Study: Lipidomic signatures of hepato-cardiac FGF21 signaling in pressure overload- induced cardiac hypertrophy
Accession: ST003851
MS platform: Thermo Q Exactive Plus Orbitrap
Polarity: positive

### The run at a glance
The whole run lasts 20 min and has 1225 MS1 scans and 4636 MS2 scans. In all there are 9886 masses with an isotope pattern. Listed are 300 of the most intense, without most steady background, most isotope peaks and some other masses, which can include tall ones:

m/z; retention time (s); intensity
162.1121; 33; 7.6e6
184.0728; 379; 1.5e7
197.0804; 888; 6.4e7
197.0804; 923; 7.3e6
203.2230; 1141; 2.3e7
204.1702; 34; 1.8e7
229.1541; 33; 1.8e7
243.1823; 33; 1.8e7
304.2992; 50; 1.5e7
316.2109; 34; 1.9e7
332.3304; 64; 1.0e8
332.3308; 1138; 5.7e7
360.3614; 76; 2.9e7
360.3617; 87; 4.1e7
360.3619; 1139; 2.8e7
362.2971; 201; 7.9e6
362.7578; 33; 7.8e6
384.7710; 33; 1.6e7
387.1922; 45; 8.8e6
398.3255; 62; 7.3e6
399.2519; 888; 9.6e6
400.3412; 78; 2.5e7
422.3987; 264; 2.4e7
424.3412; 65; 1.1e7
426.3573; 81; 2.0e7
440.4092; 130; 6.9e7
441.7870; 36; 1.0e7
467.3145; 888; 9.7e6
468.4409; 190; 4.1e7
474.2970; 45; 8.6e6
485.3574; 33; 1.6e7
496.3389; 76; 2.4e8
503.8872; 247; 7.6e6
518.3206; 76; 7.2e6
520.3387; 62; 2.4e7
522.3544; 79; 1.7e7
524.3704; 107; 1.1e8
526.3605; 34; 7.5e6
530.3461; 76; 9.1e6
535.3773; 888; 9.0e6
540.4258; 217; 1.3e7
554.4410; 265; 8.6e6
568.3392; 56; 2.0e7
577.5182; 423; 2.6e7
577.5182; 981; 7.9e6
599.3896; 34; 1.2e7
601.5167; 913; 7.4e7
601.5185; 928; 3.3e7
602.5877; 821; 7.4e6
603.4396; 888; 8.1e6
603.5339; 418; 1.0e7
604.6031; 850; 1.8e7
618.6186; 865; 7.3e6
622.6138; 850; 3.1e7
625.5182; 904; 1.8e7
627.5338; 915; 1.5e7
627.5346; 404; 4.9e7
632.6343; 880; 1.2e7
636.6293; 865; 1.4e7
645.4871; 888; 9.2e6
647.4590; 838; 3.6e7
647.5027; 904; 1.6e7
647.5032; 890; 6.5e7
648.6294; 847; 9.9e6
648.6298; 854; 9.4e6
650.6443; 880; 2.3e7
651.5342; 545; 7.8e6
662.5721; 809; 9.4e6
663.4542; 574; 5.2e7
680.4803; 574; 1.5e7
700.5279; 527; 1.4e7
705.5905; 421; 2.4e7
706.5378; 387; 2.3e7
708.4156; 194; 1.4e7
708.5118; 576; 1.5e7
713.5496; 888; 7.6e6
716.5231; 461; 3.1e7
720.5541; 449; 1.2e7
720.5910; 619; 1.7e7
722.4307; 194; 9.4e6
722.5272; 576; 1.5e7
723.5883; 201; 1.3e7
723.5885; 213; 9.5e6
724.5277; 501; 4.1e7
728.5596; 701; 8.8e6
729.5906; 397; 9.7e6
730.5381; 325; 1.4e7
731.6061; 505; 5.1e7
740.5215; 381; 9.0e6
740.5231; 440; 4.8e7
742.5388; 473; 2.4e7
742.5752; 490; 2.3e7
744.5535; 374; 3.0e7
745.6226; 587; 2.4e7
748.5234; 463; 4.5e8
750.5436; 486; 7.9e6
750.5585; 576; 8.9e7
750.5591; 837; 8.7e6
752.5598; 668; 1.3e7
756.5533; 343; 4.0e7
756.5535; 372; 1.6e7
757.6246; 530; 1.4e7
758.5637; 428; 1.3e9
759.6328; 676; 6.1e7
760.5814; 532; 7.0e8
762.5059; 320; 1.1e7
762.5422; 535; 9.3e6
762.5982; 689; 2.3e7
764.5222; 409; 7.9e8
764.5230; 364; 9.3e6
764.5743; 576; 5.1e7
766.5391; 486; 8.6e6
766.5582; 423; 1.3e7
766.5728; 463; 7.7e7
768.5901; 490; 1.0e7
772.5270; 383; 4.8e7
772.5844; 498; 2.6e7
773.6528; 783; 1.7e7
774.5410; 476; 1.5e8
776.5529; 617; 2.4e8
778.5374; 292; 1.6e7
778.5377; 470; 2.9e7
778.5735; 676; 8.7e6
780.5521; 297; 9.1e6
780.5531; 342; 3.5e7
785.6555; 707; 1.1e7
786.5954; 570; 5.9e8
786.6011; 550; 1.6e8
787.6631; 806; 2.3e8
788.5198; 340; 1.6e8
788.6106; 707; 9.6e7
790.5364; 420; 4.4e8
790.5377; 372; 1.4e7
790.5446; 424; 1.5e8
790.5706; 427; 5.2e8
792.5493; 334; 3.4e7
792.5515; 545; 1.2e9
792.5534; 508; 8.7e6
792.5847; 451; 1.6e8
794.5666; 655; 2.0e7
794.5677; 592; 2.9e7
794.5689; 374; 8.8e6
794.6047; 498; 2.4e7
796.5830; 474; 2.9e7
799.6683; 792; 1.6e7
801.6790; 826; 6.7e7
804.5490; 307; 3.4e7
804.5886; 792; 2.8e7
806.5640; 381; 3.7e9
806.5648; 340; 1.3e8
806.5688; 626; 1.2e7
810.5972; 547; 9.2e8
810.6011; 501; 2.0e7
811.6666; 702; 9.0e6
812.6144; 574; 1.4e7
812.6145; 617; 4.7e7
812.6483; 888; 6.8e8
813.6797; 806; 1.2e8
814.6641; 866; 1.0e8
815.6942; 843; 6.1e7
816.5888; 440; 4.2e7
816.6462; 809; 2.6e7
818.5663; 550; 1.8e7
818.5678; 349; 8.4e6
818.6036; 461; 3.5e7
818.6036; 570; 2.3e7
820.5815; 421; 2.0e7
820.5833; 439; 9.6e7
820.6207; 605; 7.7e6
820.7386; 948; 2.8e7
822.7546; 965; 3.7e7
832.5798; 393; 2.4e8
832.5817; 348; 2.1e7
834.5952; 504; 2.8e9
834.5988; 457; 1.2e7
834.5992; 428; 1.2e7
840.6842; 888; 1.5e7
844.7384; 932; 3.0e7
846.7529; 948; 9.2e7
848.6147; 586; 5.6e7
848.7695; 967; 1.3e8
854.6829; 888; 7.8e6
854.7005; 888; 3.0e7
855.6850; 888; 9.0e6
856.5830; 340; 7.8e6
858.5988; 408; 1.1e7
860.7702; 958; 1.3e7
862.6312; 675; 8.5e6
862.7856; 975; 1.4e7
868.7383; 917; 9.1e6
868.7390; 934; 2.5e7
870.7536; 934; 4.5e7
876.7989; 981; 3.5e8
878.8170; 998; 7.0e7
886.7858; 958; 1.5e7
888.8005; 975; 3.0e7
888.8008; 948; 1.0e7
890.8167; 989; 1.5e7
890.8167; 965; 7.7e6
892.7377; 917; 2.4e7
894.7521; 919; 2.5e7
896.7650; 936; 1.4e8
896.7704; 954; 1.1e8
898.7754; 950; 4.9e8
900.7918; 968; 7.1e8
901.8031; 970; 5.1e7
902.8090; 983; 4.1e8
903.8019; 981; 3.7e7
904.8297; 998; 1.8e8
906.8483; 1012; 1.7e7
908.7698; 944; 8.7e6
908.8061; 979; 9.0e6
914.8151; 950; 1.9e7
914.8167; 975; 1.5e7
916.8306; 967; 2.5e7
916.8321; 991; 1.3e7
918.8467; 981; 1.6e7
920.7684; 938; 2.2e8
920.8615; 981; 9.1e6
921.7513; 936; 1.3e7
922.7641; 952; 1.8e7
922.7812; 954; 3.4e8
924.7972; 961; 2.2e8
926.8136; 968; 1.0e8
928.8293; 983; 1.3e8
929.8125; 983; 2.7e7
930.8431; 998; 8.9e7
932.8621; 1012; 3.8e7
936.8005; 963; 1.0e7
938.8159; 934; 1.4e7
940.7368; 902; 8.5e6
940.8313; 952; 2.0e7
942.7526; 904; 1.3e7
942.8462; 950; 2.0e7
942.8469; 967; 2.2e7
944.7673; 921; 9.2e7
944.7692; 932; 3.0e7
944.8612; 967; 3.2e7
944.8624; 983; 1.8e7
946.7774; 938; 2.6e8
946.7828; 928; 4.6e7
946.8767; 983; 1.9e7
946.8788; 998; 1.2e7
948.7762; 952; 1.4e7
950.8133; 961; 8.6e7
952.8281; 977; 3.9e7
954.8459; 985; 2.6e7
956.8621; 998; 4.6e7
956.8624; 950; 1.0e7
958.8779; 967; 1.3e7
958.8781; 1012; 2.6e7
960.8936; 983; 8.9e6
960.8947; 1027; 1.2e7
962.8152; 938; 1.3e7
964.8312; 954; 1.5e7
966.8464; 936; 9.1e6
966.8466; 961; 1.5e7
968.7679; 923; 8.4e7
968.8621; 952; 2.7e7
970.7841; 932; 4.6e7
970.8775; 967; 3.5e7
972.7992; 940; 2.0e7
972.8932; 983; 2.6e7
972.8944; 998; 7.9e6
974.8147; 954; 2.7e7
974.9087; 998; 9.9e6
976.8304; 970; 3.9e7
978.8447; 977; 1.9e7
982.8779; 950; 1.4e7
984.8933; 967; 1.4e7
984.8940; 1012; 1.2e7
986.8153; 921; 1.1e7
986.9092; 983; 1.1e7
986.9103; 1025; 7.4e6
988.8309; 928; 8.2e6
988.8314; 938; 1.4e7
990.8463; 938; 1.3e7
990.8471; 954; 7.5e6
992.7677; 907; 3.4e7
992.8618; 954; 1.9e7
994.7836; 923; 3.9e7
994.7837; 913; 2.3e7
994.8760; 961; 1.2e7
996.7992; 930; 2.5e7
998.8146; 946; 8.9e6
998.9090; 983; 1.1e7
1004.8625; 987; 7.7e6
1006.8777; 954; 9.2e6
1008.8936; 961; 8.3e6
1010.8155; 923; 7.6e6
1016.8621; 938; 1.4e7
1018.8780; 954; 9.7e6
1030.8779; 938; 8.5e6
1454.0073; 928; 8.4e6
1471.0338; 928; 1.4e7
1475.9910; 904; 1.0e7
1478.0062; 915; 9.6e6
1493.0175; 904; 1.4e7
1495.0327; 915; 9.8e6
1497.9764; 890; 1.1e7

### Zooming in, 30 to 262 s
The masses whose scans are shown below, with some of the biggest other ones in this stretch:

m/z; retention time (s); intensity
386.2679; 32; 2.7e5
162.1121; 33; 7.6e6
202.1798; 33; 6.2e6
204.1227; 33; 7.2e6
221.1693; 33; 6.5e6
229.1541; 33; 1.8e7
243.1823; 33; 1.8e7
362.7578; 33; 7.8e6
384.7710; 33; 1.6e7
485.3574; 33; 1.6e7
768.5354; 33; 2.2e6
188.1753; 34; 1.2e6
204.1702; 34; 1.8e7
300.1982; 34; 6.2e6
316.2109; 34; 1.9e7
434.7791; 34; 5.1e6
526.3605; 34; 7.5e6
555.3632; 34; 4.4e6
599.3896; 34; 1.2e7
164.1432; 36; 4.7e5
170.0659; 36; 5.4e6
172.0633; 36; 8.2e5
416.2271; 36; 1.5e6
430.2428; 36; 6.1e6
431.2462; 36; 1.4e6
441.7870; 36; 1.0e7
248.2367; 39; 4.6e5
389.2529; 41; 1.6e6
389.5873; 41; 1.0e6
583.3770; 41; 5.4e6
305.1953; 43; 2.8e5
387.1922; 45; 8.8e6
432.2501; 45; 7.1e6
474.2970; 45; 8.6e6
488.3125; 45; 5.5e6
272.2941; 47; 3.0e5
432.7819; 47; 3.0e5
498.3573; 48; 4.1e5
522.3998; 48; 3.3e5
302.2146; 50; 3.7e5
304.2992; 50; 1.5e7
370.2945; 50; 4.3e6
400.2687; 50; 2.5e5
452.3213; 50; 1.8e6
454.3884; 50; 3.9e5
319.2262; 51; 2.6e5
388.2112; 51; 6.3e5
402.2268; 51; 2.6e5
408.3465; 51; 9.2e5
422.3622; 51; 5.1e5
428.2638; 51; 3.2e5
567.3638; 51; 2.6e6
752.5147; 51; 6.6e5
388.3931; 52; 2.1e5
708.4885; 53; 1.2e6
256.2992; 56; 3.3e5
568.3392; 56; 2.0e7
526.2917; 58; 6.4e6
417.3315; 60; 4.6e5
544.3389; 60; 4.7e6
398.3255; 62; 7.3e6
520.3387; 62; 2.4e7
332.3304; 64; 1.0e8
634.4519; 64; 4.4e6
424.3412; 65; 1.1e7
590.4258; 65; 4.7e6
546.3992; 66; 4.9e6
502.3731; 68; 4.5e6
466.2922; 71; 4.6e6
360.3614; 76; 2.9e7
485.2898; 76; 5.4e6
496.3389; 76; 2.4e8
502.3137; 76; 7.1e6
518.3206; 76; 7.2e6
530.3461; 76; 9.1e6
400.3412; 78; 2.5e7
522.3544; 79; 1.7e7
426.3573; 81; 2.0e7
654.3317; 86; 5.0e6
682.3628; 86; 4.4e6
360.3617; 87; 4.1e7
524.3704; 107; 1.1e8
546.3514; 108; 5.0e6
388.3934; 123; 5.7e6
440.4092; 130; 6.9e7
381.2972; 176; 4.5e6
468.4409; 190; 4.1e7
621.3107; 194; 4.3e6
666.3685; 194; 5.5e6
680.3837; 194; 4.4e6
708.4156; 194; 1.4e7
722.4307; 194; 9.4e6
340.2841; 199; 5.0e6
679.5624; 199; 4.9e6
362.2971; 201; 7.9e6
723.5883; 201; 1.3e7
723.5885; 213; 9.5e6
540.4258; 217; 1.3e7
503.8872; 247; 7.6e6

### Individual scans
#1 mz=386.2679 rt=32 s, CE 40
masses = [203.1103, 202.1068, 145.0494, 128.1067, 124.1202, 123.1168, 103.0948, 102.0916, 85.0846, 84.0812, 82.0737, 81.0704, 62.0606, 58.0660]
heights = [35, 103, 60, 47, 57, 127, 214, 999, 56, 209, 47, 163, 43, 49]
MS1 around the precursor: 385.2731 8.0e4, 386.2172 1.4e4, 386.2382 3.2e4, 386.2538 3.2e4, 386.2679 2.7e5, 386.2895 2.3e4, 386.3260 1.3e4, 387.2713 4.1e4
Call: By mass alone: 123.1168 C9H15+, 84.0812 C5H10N+, 81.0704 C6H9+. Often a marker: 84.0812 (lysine or pipecolate immonium); isomers are possible. Formula candidates: C24H36NO3+ 0.46.

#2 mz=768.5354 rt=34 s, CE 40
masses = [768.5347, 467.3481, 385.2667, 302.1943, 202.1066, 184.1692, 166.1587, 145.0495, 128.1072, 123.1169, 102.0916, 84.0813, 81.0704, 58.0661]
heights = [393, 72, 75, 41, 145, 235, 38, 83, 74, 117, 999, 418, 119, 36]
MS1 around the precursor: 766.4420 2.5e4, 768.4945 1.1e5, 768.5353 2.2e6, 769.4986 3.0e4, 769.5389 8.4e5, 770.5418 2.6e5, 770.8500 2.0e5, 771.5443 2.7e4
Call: Tentative composition C42H70N7O6+. Another ion of the same compound would help confirm this. (p = 0.61).
Annotated peaks:
- m/z 768.5347 precursor
- m/z 385.2667 C27H33N2+
- m/z 302.1943 C11H24N7O3+
- m/z 184.1692 C11H22NO+
- m/z 145.0495 C6H9O4+
- m/z 128.1072 C7H14NO+
- m/z 123.1169 C9H15+
- m/z 102.0916 C5H12NO+
- m/z 84.0813 C5H10N+
- m/z 81.0704 C6H9+

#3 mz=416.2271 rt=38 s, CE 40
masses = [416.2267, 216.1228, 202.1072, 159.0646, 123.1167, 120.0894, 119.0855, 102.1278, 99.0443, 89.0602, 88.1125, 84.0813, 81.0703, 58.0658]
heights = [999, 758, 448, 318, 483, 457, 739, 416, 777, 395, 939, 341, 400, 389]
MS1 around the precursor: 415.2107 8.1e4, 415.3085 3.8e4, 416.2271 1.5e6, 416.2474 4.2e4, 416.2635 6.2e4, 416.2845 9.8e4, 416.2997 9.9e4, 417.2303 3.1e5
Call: Ion C20H34NO8+, likely [M+H]+ of C20H33NO8; structure open. This scan alone may not settle the call. (p = 0.91).
Candidates for C20H33NO8 [M+H]+, with the chance of each:
- COC(=O)CCC(=O)OCCN1C(C)(C)CC(OC(=O)CCC(=O)O)CC1(C)C (in silico), p=0.17
- something else, p=0.83
Annotated peaks:
- m/z 416.2267 precursor
- m/z 216.1228 C10H18NO4+
- m/z 202.1072 C9H16NO4+
- m/z 123.1167 C9H15+
- m/z 119.0855 C9H11+
- m/z 102.1278 C6H16N+
- m/z 99.0443 C5H7O2+
- m/z 89.0602 C4H9O2+
- m/z 88.1125 C5H14N+
- m/z 84.0813 C5H10N+
- m/z 81.0703 C6H9+
- m/z 58.0658 C3H8N+

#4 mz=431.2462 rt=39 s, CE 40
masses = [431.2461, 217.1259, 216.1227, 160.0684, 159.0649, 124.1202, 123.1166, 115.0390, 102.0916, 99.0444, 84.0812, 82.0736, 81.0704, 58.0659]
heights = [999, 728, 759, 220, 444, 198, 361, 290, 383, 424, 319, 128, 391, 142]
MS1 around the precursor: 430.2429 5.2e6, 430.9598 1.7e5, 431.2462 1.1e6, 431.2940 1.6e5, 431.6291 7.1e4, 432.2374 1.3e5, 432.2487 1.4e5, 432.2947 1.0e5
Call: [M+H]+ of C21H35NO8, probably COC(=O)CCC(=O)OCCN1C(C)(C)CC(OC(=O)CCC(=O)OC)CC1(C)C. What was isolated is the M+1 isotope of that ion. (p = 0.73)

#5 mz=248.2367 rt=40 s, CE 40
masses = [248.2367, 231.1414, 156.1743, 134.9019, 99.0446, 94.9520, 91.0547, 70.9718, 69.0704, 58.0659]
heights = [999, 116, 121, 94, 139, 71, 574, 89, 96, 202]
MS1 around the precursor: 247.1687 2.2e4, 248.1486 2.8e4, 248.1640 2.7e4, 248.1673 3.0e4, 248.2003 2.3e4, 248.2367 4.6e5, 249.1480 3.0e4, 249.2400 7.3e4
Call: [M]+ of C17H30N, probably Benzyl-dimethyl-octylammonium, CCCCCCCC[N+](C)(C)Cc1ccccc1. (p = 0.72). Class: Benzene and substituted derivatives.
Candidates for C17H30N [M]+, with the chance of each:
- Benzyl-dimethyl-octylammonium, CCCCCCCC[N+](C)(C)Cc1ccccc1, p=0.72
- something else, p=0.28
Annotated peaks:
- m/z 248.2367 precursor
- m/z 156.1743 C10H22N+
- m/z 91.0547 C7H7+ benzyl/tropylium
- m/z 69.0704 C5H9+
- m/z 58.0659 C3H8N+ dimethyliminium

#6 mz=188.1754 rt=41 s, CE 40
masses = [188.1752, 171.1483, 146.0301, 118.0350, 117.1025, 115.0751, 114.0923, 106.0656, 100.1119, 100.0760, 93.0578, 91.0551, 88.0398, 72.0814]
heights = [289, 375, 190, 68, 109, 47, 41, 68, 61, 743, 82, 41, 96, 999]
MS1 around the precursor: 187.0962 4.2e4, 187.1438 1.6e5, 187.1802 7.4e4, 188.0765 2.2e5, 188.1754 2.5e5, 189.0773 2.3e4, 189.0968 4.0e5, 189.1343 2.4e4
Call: [M+H]+ of C9H21N3O; best candidate, uncertain: N1-Acetylspermidine, CC(=O)NCCCNCCCCN. (p = 0.51) Class: Carboximidic acids and derivatives. The spectrum may be mixed.
Candidates for C9H21N3O [M+H]+, with the chance of each:
- N1-Acetylspermidine, CC(=O)NCCCNCCCCN, p=0.51
- N8-Acetylspermidine, CC(=O)NCCCCNCCCN, p=0.06
- something else, p=0.43
Annotated peaks:
- m/z 188.1752 precursor
- m/z 117.1025 C5H13N2O+
- m/z 114.0923 C6H12NO+
- m/z 100.1119 C6H14N+
- m/z 100.0760 C5H10NO+
- m/z 91.0551 C7H7+
- m/z 72.0814 C4H10N+

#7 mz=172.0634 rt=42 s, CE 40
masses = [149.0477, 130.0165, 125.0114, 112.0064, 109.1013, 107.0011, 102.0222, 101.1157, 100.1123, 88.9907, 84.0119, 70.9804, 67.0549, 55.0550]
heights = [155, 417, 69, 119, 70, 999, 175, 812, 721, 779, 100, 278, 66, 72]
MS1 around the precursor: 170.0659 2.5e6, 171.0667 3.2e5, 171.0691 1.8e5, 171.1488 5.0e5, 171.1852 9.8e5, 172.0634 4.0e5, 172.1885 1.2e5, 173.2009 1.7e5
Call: Neutral losses: C3H6 to 130.0165. By mass alone: 109.1013 C8H13+, 67.0549 C5H7+, 55.0550 C4H7+.

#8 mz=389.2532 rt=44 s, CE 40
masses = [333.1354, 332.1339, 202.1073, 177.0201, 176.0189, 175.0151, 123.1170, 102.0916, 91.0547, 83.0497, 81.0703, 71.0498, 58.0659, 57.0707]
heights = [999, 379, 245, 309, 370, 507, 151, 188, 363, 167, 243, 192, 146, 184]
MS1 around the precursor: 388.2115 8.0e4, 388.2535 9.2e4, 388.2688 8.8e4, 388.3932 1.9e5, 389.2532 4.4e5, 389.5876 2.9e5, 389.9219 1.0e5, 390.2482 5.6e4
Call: By mass alone: 123.1170 C9H15+, 91.0547 C7H7+, 83.0497 C5H7O+, 81.0703 C6H9+, 71.0498 C4H7O+, 58.0659 C3H8N+, 57.0707 C4H9+. Often a marker: 91.0547 (benzyl or tropylium); isomers are possible.

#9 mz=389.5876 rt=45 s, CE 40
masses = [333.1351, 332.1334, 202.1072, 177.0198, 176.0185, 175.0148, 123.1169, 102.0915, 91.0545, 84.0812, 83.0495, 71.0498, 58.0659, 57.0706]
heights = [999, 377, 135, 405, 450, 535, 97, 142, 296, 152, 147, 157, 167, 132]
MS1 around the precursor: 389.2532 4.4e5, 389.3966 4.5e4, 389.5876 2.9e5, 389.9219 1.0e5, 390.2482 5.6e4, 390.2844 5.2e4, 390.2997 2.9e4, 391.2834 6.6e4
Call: By mass alone: 123.1169 C9H15+, 91.0545 C7H7+, 84.0812 C5H10N+, 71.0498 C4H7O+, 58.0659 C3H8N+, 57.0706 C4H9+. Often a marker: 91.0545 (benzyl or tropylium), 84.0812 (lysine or pipecolate immonium); isomers are possible. The spectrum may be mixed.

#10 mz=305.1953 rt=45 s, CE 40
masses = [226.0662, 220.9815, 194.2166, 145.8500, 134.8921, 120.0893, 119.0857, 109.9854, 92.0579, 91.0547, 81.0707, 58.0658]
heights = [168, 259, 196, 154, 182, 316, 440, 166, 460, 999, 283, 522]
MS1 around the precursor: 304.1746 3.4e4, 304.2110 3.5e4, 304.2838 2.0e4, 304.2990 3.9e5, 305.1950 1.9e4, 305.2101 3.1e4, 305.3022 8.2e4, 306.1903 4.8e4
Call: By mass alone: 119.0857 C9H11+, 91.0547 C7H7+, 81.0707 C6H9+, 58.0658 C3H8N+. Often a marker: 91.0547 (benzyl or tropylium); isomers are possible. The spectrum may be mixed.

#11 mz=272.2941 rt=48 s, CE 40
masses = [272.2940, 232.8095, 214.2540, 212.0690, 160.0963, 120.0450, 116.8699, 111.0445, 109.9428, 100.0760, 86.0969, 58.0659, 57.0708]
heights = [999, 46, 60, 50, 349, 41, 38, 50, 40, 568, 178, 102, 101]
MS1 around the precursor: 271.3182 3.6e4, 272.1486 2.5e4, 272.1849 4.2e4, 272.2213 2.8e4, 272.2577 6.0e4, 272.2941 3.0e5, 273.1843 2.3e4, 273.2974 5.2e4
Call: Tentative composition C17H38NO+.

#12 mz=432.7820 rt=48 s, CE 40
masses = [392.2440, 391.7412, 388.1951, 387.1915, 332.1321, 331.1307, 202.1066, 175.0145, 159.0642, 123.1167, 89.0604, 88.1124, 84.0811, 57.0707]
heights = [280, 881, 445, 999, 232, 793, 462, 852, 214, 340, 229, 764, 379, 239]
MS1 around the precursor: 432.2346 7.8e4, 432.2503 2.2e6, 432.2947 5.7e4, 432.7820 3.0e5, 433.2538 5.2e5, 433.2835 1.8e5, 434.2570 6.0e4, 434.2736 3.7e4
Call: By mass alone: 123.1167 C9H15+, 89.0604 C4H9O2+, 88.1124 C5H14N+, 84.0811 C5H10N+, 57.0707 C4H9+. Often a marker: 89.0604 (polyethylene glycol unit), 84.0811 (lysine or pipecolate immonium); isomers are possible. The spectrum may be mixed.

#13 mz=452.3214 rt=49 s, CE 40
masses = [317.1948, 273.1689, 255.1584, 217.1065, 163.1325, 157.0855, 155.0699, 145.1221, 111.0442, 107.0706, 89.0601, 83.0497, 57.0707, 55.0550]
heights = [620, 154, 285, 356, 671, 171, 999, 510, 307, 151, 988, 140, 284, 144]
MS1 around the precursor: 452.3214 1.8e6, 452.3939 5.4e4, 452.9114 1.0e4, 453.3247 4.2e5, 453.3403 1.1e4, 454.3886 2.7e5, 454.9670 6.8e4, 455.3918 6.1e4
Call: [M+NH4]+ of C22H42O8; best candidate, uncertain: Bis[2-(2-butoxyethoxy)ethyl] hexandioate, CCCCOCCOCCOC(=O)CCCCC(=O)OCCOCCOCCCC. (p = 0.70).
Candidates for C22H42O8 [M+NH4]+, with the chance of each:
- Bis[2-(2-butoxyethoxy)ethyl] hexandioate, CCCCOCCOCCOC(=O)CCCCC(=O)OCCOCCOCCCC, p=0.70
- something else, p=0.30
Annotated peaks:
- m/z 217.1065 C10H17O5+
- m/z 163.1325 C8H19O3+
- m/z 157.0855 C8H13O3+
- m/z 155.0699 C8H11O3+
- m/z 145.1221 C8H17O2+
- m/z 111.0442 C6H7O2+
- m/z 107.0706 C4H11O3+
- m/z 89.0601 C4H9O2+
- m/z 83.0497 C5H7O+
- m/z 57.0707 C4H9+
- m/z 55.0550 C4H7+

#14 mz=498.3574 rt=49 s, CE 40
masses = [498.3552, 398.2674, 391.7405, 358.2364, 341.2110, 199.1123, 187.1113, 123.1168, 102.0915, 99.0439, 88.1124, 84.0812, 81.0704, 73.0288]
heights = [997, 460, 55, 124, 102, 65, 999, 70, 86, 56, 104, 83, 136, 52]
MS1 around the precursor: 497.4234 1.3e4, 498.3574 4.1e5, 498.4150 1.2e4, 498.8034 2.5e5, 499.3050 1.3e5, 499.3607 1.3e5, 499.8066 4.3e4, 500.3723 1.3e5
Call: By mass alone: 123.1168 C9H15+, 88.1124 C5H14N+, 84.0812 C5H10N+, 81.0704 C6H9+, 73.0288 C3H5O2+.

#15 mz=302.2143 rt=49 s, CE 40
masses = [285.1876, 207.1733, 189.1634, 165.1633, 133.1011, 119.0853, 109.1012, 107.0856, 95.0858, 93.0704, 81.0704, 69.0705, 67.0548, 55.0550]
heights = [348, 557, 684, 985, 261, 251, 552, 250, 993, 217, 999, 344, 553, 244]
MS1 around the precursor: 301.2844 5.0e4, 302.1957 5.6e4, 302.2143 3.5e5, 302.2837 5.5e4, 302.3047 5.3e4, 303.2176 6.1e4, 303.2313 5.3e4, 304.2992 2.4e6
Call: Tentative composition C16H32NO2S+. (p = 0.81).
Annotated peaks:
- m/z 285.1876 C16H29O2S+
- m/z 189.1634 C14H21+
- m/z 165.1633 C12H21+
- m/z 133.1011 C10H13+
- m/z 119.0853 C9H11+
- m/z 109.1012 C8H13+
- m/z 107.0856 C8H11+
- m/z 95.0858 C7H11+
- m/z 93.0704 C7H9+
- m/z 81.0704 C6H9+
- m/z 69.0705 C5H9+
- m/z 67.0548 C5H7+
- m/z 55.0550 C4H7+

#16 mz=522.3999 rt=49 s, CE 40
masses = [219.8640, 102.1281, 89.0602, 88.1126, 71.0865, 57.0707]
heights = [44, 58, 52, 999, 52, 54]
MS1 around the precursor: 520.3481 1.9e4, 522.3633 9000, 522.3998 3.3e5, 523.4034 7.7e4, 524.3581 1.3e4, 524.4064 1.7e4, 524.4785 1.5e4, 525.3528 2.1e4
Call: Formula candidates: C27H56NO8+ 0.78. Under C27H56NO8+: assigned product ions: 71.0865 C5H11+, 57.0707 C4H9+.

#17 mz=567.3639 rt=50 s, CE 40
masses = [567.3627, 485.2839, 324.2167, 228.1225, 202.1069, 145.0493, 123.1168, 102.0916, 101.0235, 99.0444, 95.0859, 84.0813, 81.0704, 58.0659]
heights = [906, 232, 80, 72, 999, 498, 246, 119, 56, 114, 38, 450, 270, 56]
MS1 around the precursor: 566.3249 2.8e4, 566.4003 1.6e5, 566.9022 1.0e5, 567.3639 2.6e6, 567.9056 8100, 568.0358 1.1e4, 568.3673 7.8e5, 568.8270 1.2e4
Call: Ion C30H51N2O8+, likely [M+H]+ of C30H50N2O8; structure open. (p = 0.87).
Annotated peaks:
- m/z 567.3627 precursor
- m/z 324.2167 C18H30NO4+
- m/z 228.1225 C11H18NO4+
- m/z 202.1069 C9H16NO4+
- m/z 145.0493 C6H9O4+
- m/z 123.1168 C9H15+
- m/z 102.0916 C5H12NO+
- m/z 101.0235 C4H5O3+
- m/z 99.0444 C5H7O2+
- m/z 84.0813 C5H10N+
- m/z 81.0704 C6H9+
- m/z 58.0659 C3H8N+

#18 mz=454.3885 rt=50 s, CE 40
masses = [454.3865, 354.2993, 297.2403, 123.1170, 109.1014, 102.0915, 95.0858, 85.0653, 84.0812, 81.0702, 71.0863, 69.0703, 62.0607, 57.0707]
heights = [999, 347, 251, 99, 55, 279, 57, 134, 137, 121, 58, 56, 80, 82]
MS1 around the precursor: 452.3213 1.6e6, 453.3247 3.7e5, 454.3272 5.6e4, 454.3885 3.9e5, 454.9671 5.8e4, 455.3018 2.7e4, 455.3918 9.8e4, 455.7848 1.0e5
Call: By mass alone: 123.1170 C9H15+, 109.1014 C8H13+, 95.0858 C7H11+, 85.0653 C5H9O+, 84.0812 C5H10N+, 81.0702 C6H9+, 71.0863 C5H11+, 69.0703 C5H9+, 62.0607 C2H8NO+, 57.0707 C4H9+. Often a marker: 84.0812 (lysine or pipecolate immonium); isomers are possible.

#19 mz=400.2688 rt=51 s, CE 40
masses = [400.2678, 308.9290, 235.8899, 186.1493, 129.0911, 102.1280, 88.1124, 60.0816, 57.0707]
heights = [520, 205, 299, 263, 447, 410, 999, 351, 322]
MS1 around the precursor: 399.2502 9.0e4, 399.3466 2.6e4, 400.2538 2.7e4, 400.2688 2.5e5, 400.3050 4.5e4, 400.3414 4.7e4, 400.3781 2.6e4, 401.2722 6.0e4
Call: Tentative composition C21H38NO6+. This scan alone may not settle the call. (p = 0.69).
Annotated peaks:
- m/z 400.2678 precursor
- m/z 186.1493 C10H20NO2+
- m/z 129.0911 C7H13O2+
- m/z 102.1280 C6H16N+
- m/z 88.1124 C5H14N+
- m/z 60.0816 C3H10N+
- m/z 57.0707 C4H9+

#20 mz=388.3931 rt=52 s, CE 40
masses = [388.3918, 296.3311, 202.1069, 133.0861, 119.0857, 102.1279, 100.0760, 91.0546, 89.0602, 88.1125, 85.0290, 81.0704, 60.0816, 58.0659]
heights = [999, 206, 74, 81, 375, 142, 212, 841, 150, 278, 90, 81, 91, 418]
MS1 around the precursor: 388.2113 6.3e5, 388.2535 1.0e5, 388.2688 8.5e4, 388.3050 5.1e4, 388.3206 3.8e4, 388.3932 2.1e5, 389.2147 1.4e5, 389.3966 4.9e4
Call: Formula candidates: C27H50N+ 0.79. Under C27H50N+: assigned product ions: 296.3311 C20H42N+, 119.0857 C9H11+, 102.1279 C6H16N+, 91.0546 C7H7+, 88.1125 C5H14N+, 81.0704 C6H9+, 60.0816 C3H10N+, 58.0659 C3H8N+. The spectrum may be mixed.

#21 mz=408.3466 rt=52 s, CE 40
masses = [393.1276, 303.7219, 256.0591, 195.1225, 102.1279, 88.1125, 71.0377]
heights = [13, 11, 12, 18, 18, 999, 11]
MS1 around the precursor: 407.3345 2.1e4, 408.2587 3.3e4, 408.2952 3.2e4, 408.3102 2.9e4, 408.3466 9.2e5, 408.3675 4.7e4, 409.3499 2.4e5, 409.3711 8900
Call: Tentative composition C25H46NO3+. This scan alone may not settle the call. (p = 0.80).
Annotated peaks:
- m/z 88.1125 C5H14N+

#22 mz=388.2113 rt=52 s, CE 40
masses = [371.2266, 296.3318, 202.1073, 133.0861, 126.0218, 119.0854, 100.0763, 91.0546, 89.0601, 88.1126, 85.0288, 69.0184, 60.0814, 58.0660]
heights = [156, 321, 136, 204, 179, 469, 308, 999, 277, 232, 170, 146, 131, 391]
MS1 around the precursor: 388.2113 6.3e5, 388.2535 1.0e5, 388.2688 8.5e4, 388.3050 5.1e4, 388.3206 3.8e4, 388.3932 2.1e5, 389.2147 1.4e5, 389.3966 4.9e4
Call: Tentative composition C22H30NO5+. The call may need more than this one scan. (p = 0.81).
Annotated peaks:
- m/z 202.1073 C9H16NO4+
- m/z 119.0854 C9H11+
- m/z 91.0546 C7H7+
- m/z 85.0288 C4H5O2+

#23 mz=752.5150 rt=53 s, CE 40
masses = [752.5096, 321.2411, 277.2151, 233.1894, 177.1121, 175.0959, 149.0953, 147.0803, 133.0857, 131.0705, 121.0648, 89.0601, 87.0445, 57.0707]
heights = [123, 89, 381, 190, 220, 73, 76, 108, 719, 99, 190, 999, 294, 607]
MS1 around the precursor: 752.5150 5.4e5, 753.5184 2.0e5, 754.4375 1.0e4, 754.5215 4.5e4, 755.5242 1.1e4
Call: [M+NH4]+ of C38H70O13, probably CC(C)(C)CC(C)(C)c1ccc(OCCOCCOCCOCCOCCOCCOCCOCCOCCOCCOCCOCCO)cc1. (p = 0.73). Class: Benzene and substituted derivatives.
Candidates for C38H70O13 [M+NH4]+, with the chance of each:
- CC(C)(C)CC(C)(C)c1ccc(OCCOCCOCCOCCOCCOCCOCCOCCOCCOCCOCCOCCO)cc1, p=0.73
- CCCCCCCCc1ccc(OCCOCCOCCOCCOCCOCCOCCOCCOCCOCCOCCOCCO)cc1, p=0.04
- something else, p=0.23
Annotated peaks:
- m/z 752.5096 precursor
- m/z 233.1894 C16H25O+ (piece *CCOc1ccc(C(C)(C)CC(C)(C)C)cc1)
- m/z 177.1121 C8H17O4+ (piece *CCOCCOCCOCCO)
- m/z 175.0959 C8H15O4+
- m/z 147.0803 C10H11O+
- m/z 133.0857 C6H13O3+ (piece *CCOCCOCCO)
- m/z 131.0705 C6H11O3+
- m/z 121.0648 C8H9O+
- m/z 89.0601 C4H9O2+ (piece *CCOCCO)
- m/z 87.0445 C4H7O2+
- m/z 57.0707 C4H9+ (piece *C(C)(C)C)

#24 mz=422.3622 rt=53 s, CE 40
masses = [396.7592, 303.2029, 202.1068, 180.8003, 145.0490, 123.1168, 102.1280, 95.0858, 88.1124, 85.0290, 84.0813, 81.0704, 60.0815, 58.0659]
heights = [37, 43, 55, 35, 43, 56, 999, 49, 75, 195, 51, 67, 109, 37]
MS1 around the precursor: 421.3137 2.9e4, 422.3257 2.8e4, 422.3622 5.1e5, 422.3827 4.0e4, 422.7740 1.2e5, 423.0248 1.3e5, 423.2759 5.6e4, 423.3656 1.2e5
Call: Composition C26H48NO3+; not identified further. This scan alone may not settle the call. (p = 0.98).
Candidates for C26H48NO3 [M]+, with the chance of each:
- CCC=CCC=CCC=CCCCCCCCCCOC(CC(=O)O)C[N+](C)(C)C (in silico), p=0.12
- something else, p=0.88
Annotated peaks:
- m/z 123.1168 C9H15+
- m/z 102.1280 C6H16N+
- m/z 95.0858 C7H11+
- m/z 88.1124 C5H14N+
- m/z 85.0290 C4H5O2+
- m/z 84.0813 C5H10N+
- m/z 81.0704 C6H9+
- m/z 60.0815 C3H10N+

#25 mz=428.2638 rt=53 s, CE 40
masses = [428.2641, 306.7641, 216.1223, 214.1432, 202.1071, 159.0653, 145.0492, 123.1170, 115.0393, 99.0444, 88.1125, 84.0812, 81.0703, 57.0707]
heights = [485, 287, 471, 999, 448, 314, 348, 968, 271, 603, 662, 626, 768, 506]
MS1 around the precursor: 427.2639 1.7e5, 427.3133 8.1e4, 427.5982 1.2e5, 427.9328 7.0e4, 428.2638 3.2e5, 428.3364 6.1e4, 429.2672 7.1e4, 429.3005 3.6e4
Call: Formula candidates: C22H38NO7+ 0.61. Under C22H38NO7+: fragments: 216.1223 C10H18NO4+, 214.1432 C11H20NO3+, 202.1071 C9H16NO4+, 159.0653 C7H11O4+, 145.0492 C6H9O4+, 123.1170 C9H15+, 115.0393 C5H7O3+, 99.0444 C5H7O2+, 81.0703 C6H9+, 57.0707 C4H9+.

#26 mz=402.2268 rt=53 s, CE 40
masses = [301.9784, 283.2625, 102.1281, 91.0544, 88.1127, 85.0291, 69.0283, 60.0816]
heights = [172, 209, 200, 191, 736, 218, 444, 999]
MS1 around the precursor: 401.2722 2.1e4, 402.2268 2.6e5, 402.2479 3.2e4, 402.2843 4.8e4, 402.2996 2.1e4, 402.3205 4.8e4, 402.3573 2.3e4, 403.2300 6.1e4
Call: By mass alone: 102.1281 C6H16N+, 91.0544 C7H7+, 88.1127 C5H14N+, 85.0291 C4H5O2+, 60.0816 C3H10N+. Often a marker: 91.0544 (benzyl or tropylium), 85.0291 (the acylcarnitine marker); isomers are possible.

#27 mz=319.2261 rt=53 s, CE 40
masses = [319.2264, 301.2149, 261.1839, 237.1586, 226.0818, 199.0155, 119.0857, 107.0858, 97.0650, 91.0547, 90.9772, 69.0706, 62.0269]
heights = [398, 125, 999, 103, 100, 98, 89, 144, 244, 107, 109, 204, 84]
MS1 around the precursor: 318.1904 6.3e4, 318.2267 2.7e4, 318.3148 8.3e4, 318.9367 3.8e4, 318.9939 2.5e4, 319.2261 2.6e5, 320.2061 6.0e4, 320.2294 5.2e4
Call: Tentative composition C20H31O3+. This scan alone may not settle the call.

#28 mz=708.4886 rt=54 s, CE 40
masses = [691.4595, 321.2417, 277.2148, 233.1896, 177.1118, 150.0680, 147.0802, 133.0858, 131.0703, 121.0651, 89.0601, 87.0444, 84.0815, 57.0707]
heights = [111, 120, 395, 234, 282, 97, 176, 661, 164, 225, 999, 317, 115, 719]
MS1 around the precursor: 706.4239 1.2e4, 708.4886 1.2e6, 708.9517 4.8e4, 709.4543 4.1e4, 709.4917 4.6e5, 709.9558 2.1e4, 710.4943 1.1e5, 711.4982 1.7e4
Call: [M+NH4]+ of C36H66O12, probably Octoxynol-11, CC(C)(C)CC(C)(C)c1ccc(OCCOCCOCCOCCOCCOCCOCCOCCOCCOCCOCCO)cc1. (p = 0.73). Class: Benzene and substituted derivatives.
Candidates for C36H66O12 [M+NH4]+, with the chance of each:
- Octoxynol-11, CC(C)(C)CC(C)(C)c1ccc(OCCOCCOCCOCCOCCOCCOCCOCCOCCOCCOCCO)cc1, p=0.73
- CCCCCCCCc1ccc(OCCOCCOCCOCCOCCOCCOCCOCCOCCOCCOCCO)cc1, p=0.03
- something else, p=0.24
Annotated peaks:
- m/z 321.2417 C20H33O3+ (piece *CCOCCOCCOc1ccc(C(C)(C)CC(C)(C)C)cc1)
- m/z 233.1896 C16H25O+ (piece *CCOc1ccc(C(C)(C)CC(C)(C)C)cc1)
- m/z 177.1118 C8H17O4+ (piece *CCOCCOCCOCCO)
- m/z 147.0802 C10H11O+
- m/z 133.0858 C6H13O3+ (piece *CCOCCOCCO)
- m/z 131.0703 C6H11O3+
- m/z 121.0651 C8H9O+
- m/z 89.0601 C4H9O2+ (piece *CCOCCO)
- m/z 87.0444 C4H7O2+
- m/z 57.0707 C4H9+ (piece *C(C)(C)C)

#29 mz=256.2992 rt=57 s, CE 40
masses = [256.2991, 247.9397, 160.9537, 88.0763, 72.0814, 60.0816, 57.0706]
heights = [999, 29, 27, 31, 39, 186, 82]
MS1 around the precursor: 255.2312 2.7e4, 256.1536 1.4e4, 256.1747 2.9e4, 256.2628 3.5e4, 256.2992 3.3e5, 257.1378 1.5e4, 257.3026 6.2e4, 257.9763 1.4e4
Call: Tentatively Trimethyltetradecylammonium, CCCCCCCCCCCCCC[N+](C)(C)C or a related isomer (C17H38N, [M]+). (p = 0.64). Class: Organonitrogen compounds.
Annotated peaks:
- m/z 256.2991 precursor
- m/z 72.0814 C4H10N+
- m/z 60.0816 C3H10N+
- m/z 57.0706 C4H9+

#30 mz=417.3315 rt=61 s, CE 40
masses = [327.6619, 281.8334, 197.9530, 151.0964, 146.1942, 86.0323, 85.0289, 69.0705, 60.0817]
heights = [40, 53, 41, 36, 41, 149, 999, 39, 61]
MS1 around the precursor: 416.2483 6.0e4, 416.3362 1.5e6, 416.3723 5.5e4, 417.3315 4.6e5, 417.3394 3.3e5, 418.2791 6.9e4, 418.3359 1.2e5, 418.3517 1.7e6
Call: By mass alone: 85.0289 C4H5O2+, 60.0817 C3H10N+. Often a marker: 85.0289 (the acylcarnitine marker); isomers are possible. Formula candidates: C22H45N2O5+ 0.32.

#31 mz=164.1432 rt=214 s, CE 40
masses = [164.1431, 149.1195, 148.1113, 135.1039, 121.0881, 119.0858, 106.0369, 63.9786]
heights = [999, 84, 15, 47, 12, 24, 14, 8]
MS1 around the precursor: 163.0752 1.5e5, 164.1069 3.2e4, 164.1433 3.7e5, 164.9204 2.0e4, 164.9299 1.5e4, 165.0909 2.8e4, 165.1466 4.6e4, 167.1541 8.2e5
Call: Ion C11H18N+, likely [M+H]+ of C11H17N; structure open. (p = 0.93).
Annotated peaks:
- m/z 164.1431 precursor
- m/z 149.1195 C10H15N+•
- m/z 135.1039 C9H13N+•
- m/z 121.0881 C8H11N+•
- m/z 119.0858 C9H11+

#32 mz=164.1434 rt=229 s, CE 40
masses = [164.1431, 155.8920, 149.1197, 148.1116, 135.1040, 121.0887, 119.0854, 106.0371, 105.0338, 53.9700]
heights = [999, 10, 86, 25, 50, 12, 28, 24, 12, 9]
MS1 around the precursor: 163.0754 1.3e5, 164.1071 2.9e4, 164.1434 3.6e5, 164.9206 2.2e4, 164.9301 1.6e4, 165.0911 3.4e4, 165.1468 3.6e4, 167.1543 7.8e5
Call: Ion C11H18N+, likely [M+H]+ of C11H17N; structure open. (p = 0.93).
Annotated peaks:
- m/z 164.1431 precursor
- m/z 149.1197 C10H15N+•
- m/z 148.1116 C10H14N+
- m/z 135.1040 C9H13N+•
- m/z 121.0887 C8H11N+•
- m/z 119.0854 C9H11+

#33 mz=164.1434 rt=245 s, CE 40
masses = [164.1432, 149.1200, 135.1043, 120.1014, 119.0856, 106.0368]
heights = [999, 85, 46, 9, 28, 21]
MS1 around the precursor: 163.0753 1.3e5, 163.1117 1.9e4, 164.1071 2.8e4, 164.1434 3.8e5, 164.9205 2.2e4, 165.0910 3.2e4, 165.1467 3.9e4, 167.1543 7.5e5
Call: Ion C11H18N+, likely [M+H]+ of C11H17N; structure open. (p = 0.93).
Annotated peaks:
- m/z 164.1432 precursor
- m/z 149.1200 C10H15N+•
- m/z 135.1043 C9H13N+•
- m/z 119.0856 C9H11+

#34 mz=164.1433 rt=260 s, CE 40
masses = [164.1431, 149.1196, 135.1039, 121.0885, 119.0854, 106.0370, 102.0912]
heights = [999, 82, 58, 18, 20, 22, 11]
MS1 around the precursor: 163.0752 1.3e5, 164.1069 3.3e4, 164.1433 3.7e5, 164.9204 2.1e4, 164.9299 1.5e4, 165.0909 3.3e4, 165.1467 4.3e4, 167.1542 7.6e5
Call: Ion C11H18N+, likely [M+H]+ of C11H17N; structure open. (p = 0.93).
Annotated peaks:
- m/z 164.1431 precursor
- m/z 149.1196 C10H15N+•
- m/z 135.1039 C9H13N+•
- m/z 121.0885 C8H11N+•
- m/z 119.0854 C9H11+

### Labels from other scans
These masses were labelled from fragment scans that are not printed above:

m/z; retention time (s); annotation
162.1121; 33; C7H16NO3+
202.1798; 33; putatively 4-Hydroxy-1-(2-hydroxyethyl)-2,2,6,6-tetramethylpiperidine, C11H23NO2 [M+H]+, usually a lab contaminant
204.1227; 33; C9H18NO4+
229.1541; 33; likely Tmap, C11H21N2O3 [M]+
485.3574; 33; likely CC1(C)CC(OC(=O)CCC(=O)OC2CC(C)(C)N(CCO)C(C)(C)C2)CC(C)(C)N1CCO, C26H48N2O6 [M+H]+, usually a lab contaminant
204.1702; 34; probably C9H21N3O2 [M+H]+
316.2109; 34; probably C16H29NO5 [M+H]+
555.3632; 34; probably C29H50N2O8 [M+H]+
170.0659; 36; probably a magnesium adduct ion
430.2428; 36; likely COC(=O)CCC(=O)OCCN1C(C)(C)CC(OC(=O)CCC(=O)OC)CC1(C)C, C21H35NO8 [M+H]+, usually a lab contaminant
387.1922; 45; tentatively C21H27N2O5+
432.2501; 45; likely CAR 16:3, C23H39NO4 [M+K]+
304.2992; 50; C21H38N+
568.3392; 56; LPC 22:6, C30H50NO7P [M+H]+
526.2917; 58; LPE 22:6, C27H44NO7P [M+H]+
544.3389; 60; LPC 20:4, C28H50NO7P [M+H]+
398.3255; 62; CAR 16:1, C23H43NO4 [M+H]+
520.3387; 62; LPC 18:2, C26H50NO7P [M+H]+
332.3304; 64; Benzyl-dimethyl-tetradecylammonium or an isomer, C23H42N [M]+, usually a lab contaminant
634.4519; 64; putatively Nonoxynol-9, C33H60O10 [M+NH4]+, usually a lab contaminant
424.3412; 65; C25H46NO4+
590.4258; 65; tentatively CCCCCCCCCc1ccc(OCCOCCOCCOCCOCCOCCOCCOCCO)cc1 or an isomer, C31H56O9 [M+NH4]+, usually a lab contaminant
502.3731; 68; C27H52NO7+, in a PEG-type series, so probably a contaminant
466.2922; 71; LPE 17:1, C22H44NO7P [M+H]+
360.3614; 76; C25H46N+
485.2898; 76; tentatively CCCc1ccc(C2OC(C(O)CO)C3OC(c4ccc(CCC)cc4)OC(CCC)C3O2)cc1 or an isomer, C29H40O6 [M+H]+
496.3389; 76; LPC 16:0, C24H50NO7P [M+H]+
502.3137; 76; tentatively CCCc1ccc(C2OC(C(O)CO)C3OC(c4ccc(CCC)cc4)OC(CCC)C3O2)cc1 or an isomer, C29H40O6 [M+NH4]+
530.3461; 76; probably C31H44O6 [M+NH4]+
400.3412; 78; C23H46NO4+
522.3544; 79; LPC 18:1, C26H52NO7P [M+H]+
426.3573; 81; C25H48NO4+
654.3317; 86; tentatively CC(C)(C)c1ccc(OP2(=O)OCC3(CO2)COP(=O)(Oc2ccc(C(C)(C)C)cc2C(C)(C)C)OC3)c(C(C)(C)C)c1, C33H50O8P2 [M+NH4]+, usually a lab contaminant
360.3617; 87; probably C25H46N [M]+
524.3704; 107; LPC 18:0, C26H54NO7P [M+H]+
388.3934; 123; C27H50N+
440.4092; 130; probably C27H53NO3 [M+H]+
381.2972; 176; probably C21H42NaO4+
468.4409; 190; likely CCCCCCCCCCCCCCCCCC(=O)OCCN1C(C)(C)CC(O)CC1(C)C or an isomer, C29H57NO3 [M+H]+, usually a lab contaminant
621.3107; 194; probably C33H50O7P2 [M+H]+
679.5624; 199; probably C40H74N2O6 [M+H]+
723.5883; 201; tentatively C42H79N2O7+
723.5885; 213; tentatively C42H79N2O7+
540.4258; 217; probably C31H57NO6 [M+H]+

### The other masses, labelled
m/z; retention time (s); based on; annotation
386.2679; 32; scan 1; not assigned
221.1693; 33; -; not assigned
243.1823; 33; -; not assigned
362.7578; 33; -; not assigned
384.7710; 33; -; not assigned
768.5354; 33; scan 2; tentatively C42H70N7O6+
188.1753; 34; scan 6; tentatively N1-Acetylspermidine, C9H21N3O [M+H]+ (the spectrum may be mixed)
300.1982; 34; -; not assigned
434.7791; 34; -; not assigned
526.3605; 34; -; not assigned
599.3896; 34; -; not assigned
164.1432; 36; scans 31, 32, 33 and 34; probably C11H17N [M+H]+
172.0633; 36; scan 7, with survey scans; probably an isotope peak of 170.0659
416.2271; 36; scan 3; probably C20H33NO8 [M+H]+
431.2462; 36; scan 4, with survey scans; probably an isotope peak of 430.2428
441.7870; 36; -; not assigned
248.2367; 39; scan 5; likely Benzyl-dimethyl-octylammonium, C17H30N [M]+, usually a lab contaminant
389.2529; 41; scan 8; not assigned
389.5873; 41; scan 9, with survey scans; probably an isotope peak of 389.2529
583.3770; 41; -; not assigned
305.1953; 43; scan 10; not assigned
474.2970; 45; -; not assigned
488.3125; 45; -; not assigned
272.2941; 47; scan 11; tentatively C17H38NO+
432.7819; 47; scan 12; not assigned
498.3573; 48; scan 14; not assigned
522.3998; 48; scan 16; not assigned
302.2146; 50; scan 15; tentatively C16H32NO2S+
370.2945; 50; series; probably an ethoxylated polymer, in a series 44.026 Da apart in neutral mass
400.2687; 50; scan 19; tentatively C21H38NO6+
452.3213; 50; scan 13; tentatively Bis[2-(2-butoxyethoxy)ethyl] hexandioate, C22H42O8 [M+NH4]+, usually a lab contaminant
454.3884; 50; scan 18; not assigned
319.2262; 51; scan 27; tentatively C20H31O3+
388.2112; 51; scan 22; tentatively C22H30NO5+
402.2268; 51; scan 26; not assigned
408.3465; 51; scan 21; tentatively C25H46NO3+
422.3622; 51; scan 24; probably C26H48NO3+
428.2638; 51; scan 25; not assigned
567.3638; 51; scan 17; probably C30H50N2O8 [M+H]+
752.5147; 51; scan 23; likely CC(C)(C)CC(C)(C)c1ccc(OCCOCCOCCOCCOCCOCCOCCOCCOCCOCCOCCOCCO)cc1, C38H70O13 [M+NH4]+, usually a lab contaminant
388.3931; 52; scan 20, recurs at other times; not assigned (perhaps background, or a peak's tail)
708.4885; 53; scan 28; likely Octoxynol-11, C36H66O12 [M+NH4]+, usually a lab contaminant
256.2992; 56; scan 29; tentatively Trimethyltetradecylammonium or an isomer, C17H38N [M]+, usually a lab contaminant
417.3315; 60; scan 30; not assigned
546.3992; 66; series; probably an ethoxylated polymer, in a series 44.026 Da apart in neutral mass
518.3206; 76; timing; probably [M+Na]+ of the molecule that gives 496.3389 (LPC 16:0)
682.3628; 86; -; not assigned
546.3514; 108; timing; probably [M+Na]+ of the molecule that gives 524.3704 (LPC 18:0)
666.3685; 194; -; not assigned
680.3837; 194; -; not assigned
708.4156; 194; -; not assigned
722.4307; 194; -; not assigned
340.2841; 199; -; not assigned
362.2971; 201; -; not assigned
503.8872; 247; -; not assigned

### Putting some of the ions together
- At 76 s, 2 masses probably come from one molecule, LPC 16:0 (C24H50NO7P): 496.3389 [M+H]+ and 518.3206 [M+Na]+.
- At 107 s, 2 masses probably come from one molecule, LPC 18:0 (C26H54NO7P): 524.3704 [M+H]+ and 546.3514 [M+Na]+.